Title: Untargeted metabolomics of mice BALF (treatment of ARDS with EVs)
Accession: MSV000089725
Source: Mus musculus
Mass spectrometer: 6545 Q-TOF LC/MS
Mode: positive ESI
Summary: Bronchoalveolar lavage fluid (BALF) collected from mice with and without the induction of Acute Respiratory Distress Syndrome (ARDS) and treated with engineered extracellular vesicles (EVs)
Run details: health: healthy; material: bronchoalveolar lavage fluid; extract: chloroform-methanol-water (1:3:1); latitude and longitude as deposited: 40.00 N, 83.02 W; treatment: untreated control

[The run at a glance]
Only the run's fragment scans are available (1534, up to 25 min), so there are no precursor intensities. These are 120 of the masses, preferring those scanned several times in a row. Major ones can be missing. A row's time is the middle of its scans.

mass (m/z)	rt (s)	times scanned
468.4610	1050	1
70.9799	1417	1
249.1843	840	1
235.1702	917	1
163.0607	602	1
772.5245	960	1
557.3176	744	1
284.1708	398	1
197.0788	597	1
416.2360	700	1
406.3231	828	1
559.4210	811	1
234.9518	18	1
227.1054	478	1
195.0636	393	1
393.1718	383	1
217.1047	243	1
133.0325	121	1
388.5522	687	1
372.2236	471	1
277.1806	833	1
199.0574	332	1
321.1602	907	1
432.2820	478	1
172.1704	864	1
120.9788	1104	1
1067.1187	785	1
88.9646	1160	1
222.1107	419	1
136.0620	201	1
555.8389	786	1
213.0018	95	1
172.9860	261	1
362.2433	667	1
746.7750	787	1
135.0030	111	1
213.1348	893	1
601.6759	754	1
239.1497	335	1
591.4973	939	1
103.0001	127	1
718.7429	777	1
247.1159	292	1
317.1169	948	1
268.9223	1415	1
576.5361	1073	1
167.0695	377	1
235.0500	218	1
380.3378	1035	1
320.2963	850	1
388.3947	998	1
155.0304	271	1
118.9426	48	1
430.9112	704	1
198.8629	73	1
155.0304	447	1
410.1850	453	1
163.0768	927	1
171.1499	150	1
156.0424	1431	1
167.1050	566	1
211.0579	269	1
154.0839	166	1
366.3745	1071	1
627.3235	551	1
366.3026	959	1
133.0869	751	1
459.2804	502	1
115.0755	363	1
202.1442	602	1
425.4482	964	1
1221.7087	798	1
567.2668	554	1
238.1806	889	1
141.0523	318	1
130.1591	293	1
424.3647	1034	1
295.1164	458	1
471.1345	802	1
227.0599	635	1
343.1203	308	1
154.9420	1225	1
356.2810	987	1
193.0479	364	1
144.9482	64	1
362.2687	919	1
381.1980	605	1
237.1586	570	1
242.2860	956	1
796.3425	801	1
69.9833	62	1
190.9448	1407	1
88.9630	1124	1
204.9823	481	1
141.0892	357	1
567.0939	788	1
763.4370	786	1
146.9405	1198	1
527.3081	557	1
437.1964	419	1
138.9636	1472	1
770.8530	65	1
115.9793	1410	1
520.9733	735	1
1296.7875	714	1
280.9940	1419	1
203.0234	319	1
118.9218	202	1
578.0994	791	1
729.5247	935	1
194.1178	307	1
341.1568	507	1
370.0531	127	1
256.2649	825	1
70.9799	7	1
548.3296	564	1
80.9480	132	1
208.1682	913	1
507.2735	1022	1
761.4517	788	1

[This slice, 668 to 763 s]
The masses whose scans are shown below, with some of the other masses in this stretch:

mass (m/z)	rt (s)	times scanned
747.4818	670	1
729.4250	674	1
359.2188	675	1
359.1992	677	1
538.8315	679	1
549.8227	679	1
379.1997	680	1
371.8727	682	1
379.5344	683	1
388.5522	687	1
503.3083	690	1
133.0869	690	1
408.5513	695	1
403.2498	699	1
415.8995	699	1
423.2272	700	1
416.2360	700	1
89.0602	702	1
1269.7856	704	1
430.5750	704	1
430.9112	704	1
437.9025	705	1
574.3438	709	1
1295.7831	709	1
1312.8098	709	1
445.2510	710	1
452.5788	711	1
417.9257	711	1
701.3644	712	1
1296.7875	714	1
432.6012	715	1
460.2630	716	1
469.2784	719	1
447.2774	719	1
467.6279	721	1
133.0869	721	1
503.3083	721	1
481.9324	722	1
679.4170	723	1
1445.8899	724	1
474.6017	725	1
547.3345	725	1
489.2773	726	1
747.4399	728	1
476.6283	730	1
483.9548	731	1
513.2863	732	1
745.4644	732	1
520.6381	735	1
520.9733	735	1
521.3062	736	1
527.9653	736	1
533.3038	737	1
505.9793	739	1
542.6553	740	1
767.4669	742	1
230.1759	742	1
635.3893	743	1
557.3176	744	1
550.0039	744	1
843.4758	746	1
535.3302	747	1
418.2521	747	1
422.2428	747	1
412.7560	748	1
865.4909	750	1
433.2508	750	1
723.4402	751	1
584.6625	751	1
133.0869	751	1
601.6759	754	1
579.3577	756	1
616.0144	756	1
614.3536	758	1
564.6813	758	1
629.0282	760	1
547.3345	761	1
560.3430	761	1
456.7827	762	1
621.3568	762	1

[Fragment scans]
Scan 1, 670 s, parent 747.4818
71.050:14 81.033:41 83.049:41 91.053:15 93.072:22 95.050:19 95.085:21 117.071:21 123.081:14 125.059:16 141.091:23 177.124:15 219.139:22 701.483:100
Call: Not annotated.

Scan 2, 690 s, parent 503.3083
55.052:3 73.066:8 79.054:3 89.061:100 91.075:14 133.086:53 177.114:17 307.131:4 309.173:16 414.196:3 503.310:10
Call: undecaethylene glycol, OCCOCCOCCOCCOCCOCCOCCOCCOCCOCCOCCO or a close isomer (C22H46O12, [M+H]+). (p = 0.91). Likely class: Organooxygen compounds.
Candidates for C22H46O12 [M+H]+, with the chance of each: undecaethylene glycol, OCCOCCOCCOCCOCCOCCOCCOCCOCCOCCOCCO (46%); other (54%)
Peaks: m/z 73.066 C4H9O+; m/z 89.061 C4H9O2+; m/z 91.075 C4H11O2+; m/z 133.086 C6H13O3+; m/z 503.310 C22H47O12+ (precursor)

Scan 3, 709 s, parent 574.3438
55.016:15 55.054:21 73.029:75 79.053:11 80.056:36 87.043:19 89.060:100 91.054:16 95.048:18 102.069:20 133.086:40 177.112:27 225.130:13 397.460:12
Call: Not annotated.

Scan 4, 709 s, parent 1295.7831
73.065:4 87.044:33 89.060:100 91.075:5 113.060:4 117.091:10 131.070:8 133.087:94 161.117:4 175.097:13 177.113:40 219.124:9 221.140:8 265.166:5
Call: Tentative composition C58H119O30+. (p = 0.80).
Peaks: m/z 73.065 C4H9O+; m/z 87.044 C4H7O2+; m/z 89.060 C4H9O2+; m/z 91.075 C4H11O2+; m/z 113.060 C6H9O2+; m/z 117.091 C6H13O2+; m/z 131.070 C6H11O3+; m/z 133.087 C6H13O3+; m/z 161.117 C8H17O3+; m/z 175.097 C8H15O4+; m/z 177.113 C8H17O4+; m/z 265.166 C12H25O6+

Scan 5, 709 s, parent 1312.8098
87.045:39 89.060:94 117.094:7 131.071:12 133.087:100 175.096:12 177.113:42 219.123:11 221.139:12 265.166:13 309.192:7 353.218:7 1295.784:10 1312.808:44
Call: [M+NH4]+ of C58H118O30; best candidate, uncertain: OCCOCCOCCOCCOCCOCCOCCOCCOCCOCCOCCOCCOCCOCCOCCOCCOCCOCCOCCOCCOCCOCCOCCOCCOCCOCCOCCOCCOCCO. (p = 0.51).
Candidates for C58H118O30 [M+NH4]+, with the chance of each: OCCOCCOCCOCCOCCOCCOCCOCCOCCOCCOCCOCCOCCOCCOCCOCCOCCOCCOCCOCCOCCOCCOCCOCCOCCOCCOCCOCCOCCO (51%); other (49%)
Peaks: m/z 87.045 C4H7O2+; m/z 89.060 C4H9O2+; m/z 131.071 C6H11O3+; m/z 133.087 C6H13O3+; m/z 177.113 C8H17O4+; m/z 219.123 C10H19O5+; m/z 221.139 C10H21O5+; m/z 265.166 C12H25O6+; m/z 309.192 C14H29O7+; m/z 353.218 C16H33O8+; m/z 1295.784 C58H119O30+ loss of NH3; m/z 1312.808 C58H122NO30+ (precursor)

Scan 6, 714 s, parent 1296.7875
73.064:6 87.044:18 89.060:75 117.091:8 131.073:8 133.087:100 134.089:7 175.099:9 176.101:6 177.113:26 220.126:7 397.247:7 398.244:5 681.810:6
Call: Ion C58H119O30+, likely [M+H]+ of C58H118O30; structure open. The selected precursor is its M+1 isotope peak. (p = 0.74)

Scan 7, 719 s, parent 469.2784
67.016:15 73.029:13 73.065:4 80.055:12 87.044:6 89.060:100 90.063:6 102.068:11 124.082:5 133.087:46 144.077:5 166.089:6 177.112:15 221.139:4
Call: Unknown.

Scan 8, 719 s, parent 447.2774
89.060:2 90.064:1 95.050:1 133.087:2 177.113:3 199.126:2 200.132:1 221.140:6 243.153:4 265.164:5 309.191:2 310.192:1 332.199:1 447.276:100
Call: No annotation.

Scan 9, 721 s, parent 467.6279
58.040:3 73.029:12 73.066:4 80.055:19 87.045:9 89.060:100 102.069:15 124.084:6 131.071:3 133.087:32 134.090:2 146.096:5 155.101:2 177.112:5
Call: Not annotated.

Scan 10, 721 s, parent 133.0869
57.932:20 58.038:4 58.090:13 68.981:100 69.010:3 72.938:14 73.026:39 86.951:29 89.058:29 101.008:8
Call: The ion is C6H13O3+. A better scan would help confirm this. Some main peaks are unassigned, so the spectrum may be mixed.

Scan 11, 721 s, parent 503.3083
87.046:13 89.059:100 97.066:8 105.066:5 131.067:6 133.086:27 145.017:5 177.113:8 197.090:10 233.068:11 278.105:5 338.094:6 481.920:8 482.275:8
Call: [M+H]+ of C22H46O12, probably undecaethylene glycol, OCCOCCOCCOCCOCCOCCOCCOCCOCCOCCOCCO. (p = 0.71). Likely class: Organooxygen compounds. A better scan would help confirm this.
Candidates for C22H46O12 [M+H]+, with the chance of each: undecaethylene glycol, OCCOCCOCCOCCOCCOCCOCCOCCOCCOCCOCCO (71%); other (29%)
Peaks: m/z 89.059 C4H9O2+; m/z 133.086 C6H13O3+; m/z 177.113 C8H17O4+

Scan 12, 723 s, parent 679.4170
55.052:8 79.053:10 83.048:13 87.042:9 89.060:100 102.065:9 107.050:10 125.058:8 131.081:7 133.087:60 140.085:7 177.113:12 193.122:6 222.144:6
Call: [M+H]+ of C30H62O16, probably HO-PEG15-OH, OCCOCCOCCOCCOCCOCCOCCOCCOCCOCCOCCOCCOCCOCCOCCO. A better scan would help confirm this. (p = 0.84).
Candidates for C30H62O16 [M+H]+, with the chance of each: HO-PEG15-OH, OCCOCCOCCOCCOCCOCCOCCOCCOCCOCCOCCOCCOCCOCCOCCO (84%); other (16%)
Peaks: m/z 83.048 C5H7O+; m/z 89.060 C4H9O2+; m/z 107.050 C7H7O+; m/z 133.087 C6H13O3+; m/z 177.113 C8H17O4+

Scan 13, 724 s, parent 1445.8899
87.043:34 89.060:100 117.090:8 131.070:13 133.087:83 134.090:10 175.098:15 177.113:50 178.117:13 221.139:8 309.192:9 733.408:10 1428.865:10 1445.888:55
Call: Mass differences fit NH3 to 1428.865.

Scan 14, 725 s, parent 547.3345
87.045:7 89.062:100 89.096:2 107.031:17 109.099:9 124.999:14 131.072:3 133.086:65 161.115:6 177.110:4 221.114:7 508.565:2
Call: Tentative composition C24H51O13+. A better scan would help confirm this. Some main peaks are unassigned, so the spectrum may be mixed.

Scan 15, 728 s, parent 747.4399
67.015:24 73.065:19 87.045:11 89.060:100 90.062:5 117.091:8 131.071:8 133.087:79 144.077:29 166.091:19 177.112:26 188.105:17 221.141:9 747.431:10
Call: No confident match or formula.

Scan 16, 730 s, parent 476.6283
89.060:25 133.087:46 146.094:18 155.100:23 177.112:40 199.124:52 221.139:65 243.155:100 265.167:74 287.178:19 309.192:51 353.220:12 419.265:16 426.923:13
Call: Unassigned.

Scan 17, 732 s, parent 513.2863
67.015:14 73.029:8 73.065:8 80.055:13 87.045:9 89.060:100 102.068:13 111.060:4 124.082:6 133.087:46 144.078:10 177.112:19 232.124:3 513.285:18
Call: Unknown.

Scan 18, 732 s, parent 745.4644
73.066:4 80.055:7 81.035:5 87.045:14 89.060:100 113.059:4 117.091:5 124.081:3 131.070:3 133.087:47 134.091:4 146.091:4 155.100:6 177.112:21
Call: Unknown.

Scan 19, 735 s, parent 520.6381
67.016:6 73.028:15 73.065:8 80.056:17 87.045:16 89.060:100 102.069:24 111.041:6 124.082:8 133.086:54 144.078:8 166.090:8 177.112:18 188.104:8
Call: No annotation.

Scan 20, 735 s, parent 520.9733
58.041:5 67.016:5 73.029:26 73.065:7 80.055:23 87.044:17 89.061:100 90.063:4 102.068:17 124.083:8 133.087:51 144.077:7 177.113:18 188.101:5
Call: Unknown.

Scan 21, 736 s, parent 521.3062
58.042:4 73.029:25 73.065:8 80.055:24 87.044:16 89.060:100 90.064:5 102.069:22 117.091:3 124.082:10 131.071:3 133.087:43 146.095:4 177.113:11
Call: Tentative formulas, best first: C29H46O6P+ 0.19.

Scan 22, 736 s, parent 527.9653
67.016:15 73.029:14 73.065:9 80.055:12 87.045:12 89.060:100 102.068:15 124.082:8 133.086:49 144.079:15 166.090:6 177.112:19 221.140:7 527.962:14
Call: No confident match or formula.

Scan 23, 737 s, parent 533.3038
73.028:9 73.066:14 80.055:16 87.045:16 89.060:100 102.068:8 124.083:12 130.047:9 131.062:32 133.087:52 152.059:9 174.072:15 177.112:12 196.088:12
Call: No confident match or formula.

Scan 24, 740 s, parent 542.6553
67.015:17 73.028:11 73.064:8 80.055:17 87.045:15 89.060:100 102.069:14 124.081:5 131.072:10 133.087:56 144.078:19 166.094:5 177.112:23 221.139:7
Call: No annotation.

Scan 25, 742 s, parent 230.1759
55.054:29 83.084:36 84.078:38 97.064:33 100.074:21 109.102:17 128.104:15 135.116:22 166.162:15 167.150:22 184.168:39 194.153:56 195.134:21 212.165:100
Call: The ion is C12H24NO3+.

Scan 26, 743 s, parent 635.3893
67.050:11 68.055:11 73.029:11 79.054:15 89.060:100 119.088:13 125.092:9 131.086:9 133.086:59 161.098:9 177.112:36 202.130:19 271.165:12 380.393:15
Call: [M+H]+ of C28H58O15, probably HO-PEG14-OH, OCCOCCOCCOCCOCCOCCOCCOCCOCCOCCOCCOCCOCCOCCO. (p = 0.83).
Candidates for C28H58O15 [M+H]+, with the chance of each: HO-PEG14-OH, OCCOCCOCCOCCOCCOCCOCCOCCOCCOCCOCCOCCOCCOCCO (83%); other (17%)
Peaks: m/z 73.029 C3H5O2+; m/z 79.054 C6H7+; m/z 89.060 C4H9O2+; m/z 131.086 C10H11+; m/z 133.086 C6H13O3+; m/z 177.112 C8H17O4+

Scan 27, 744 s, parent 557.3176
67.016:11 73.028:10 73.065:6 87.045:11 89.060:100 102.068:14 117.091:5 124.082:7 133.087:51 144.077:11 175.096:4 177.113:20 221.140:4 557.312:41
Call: Unassigned.

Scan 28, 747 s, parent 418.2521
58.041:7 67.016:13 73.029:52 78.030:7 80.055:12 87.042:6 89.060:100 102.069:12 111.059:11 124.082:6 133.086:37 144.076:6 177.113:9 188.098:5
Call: No annotation.

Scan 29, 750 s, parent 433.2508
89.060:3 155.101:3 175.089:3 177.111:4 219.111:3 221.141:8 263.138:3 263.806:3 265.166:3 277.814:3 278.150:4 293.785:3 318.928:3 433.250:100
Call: Unassigned.

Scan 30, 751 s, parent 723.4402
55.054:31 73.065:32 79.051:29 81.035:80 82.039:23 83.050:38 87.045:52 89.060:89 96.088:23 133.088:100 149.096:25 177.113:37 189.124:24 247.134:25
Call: Tentative composition C32H67O17+. Some main peaks are unassigned, so the spectrum may be mixed.

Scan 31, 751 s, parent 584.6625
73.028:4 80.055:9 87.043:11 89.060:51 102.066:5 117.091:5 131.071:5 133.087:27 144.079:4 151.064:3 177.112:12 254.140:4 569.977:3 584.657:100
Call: No confident match or formula.

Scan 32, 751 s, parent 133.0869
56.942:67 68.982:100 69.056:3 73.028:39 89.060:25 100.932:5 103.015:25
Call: Tentative composition C6H13O3+. May be an in-source fragment. Some main peaks are unassigned, so the spectrum may be mixed.

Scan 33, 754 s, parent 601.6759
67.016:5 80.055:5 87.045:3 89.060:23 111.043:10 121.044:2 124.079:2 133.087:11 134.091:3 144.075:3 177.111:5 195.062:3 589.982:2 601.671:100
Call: Unknown.

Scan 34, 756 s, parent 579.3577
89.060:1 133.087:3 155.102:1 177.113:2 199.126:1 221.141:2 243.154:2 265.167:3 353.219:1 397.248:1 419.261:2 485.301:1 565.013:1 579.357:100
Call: No confident match or formula.

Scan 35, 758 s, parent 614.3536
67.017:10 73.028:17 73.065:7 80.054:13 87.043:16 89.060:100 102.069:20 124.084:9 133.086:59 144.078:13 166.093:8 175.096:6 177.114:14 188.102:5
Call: Unknown.

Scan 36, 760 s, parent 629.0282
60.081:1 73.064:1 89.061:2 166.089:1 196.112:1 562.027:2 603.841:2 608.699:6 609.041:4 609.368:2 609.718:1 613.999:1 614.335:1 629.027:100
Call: Unassigned.

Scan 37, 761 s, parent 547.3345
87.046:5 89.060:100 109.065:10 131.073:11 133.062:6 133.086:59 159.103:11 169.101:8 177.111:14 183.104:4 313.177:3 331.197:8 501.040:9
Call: [M+H]+ of C24H50O13, probably dodecaethylene glycol, OCCOCCOCCOCCOCCOCCOCCOCCOCCOCCOCCOCCO. (p = 0.72). Likely class: Organooxygen compounds. A better scan would help confirm this.
Candidates for C24H50O13 [M+H]+, with the chance of each: dodecaethylene glycol, OCCOCCOCCOCCOCCOCCOCCOCCOCCOCCOCCOCCO (72%); other (28%)
Peaks: m/z 89.060 C4H9O2+; m/z 109.065 C7H9O+; m/z 133.086 C6H13O3+; m/z 169.101 C13H13+

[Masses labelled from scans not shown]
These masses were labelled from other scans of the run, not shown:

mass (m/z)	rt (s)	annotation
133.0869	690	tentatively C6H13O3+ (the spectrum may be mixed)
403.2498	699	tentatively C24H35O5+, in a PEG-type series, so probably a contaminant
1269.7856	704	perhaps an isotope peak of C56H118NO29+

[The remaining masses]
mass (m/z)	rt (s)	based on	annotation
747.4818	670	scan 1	unlabelled
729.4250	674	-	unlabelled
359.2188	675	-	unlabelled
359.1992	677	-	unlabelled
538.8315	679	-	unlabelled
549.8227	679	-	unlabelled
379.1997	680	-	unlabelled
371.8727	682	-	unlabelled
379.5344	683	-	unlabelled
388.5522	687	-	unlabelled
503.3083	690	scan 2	undecaethylene glycol or an isomer, C22H46O12 [M+H]+, usually a lab contaminant
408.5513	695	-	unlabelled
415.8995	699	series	probably an ethoxylated polymer, in a series with steps of C2H4O
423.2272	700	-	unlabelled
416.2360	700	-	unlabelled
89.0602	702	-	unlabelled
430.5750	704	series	probably an ethoxylated polymer, in a series with steps of C2H4O
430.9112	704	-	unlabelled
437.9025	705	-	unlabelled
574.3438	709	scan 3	unlabelled
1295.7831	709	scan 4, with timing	probably [M+H]+ of the molecule that gives 1312.8098 (C58H118O30), usually a lab contaminant
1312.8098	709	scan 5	tentatively OCCOCCOCCOCCOCCOCCOCCOCCOCCOCCOCCOCCOCCOCCOCCOCCOCCOCCOCCOCCOCCOCCOCCOCCOCCOCCOCCOCCOCCO, C58H118O30 [M+NH4]+, usually a lab contaminant
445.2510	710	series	probably an ethoxylated polymer, in a series with steps of C2H4O
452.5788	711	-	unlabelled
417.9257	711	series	probably an ethoxylated polymer, in a series with steps of C2H4O
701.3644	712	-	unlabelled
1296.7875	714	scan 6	perhaps an isotope peak of C58H119O30+
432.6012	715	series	probably an ethoxylated polymer, in a series with steps of C2H4O
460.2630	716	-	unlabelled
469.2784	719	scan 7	unlabelled
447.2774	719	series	probably an ethoxylated polymer, in a series with steps of C2H4O
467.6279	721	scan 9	unlabelled
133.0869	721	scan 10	probably C6H13O3+ (the spectrum may be mixed)
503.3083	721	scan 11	likely undecaethylene glycol, C22H46O12 [M+H]+, usually a lab contaminant
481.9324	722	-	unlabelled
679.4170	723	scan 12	likely HO-PEG15-OH, C30H62O16 [M+H]+, usually a lab contaminant
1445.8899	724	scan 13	unlabelled
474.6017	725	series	probably an ethoxylated polymer, in a series with steps of C2H4O
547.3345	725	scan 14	tentatively C24H51O13+ (the spectrum may be mixed)
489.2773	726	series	probably an ethoxylated polymer, in a series with steps of C2H4O
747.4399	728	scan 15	unlabelled
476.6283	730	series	probably an ethoxylated polymer, in a series with steps of C2H4O
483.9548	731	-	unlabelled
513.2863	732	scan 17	unlabelled
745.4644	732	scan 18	unlabelled
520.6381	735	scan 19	unlabelled
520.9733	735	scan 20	unlabelled
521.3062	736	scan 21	unlabelled
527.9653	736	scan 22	unlabelled
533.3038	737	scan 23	unlabelled
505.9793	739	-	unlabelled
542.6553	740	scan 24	unlabelled
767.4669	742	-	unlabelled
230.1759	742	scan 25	probably C12H24NO3+
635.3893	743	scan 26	likely HO-PEG14-OH, C28H58O15 [M+H]+, usually a lab contaminant
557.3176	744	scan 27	unlabelled
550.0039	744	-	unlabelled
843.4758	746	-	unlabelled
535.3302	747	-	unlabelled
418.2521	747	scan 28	unlabelled
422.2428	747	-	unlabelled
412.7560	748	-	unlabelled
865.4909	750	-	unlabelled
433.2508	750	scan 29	unlabelled
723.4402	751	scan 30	tentatively C32H67O17+ (the spectrum may be mixed)
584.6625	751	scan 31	unlabelled
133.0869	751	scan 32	tentatively C6H13O3+ (the spectrum may be mixed)
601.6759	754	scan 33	unlabelled
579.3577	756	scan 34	unlabelled
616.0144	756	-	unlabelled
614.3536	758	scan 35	unlabelled
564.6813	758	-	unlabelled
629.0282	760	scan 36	unlabelled
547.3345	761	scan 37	likely dodecaethylene glycol, C24H50O13 [M+H]+, usually a lab contaminant
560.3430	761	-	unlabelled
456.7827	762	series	probably an ethoxylated polymer, in a series with steps of C2H4O
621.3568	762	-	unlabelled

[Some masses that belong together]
- At 709 s, 2 masses probably come from one molecule, tentatively OCCOCCOCCOCCOCCOCCOCCOCCOCCOCCOCCOCCOCCOCCOCCOCCOCCOCCOCCOCCOCCOCCOCCOCCOCCOCCOCCOCCOCCO (C58H118O30), usually a lab contaminant: 1312.8098 [M+NH4]+ and 1295.7831 [M+H]+.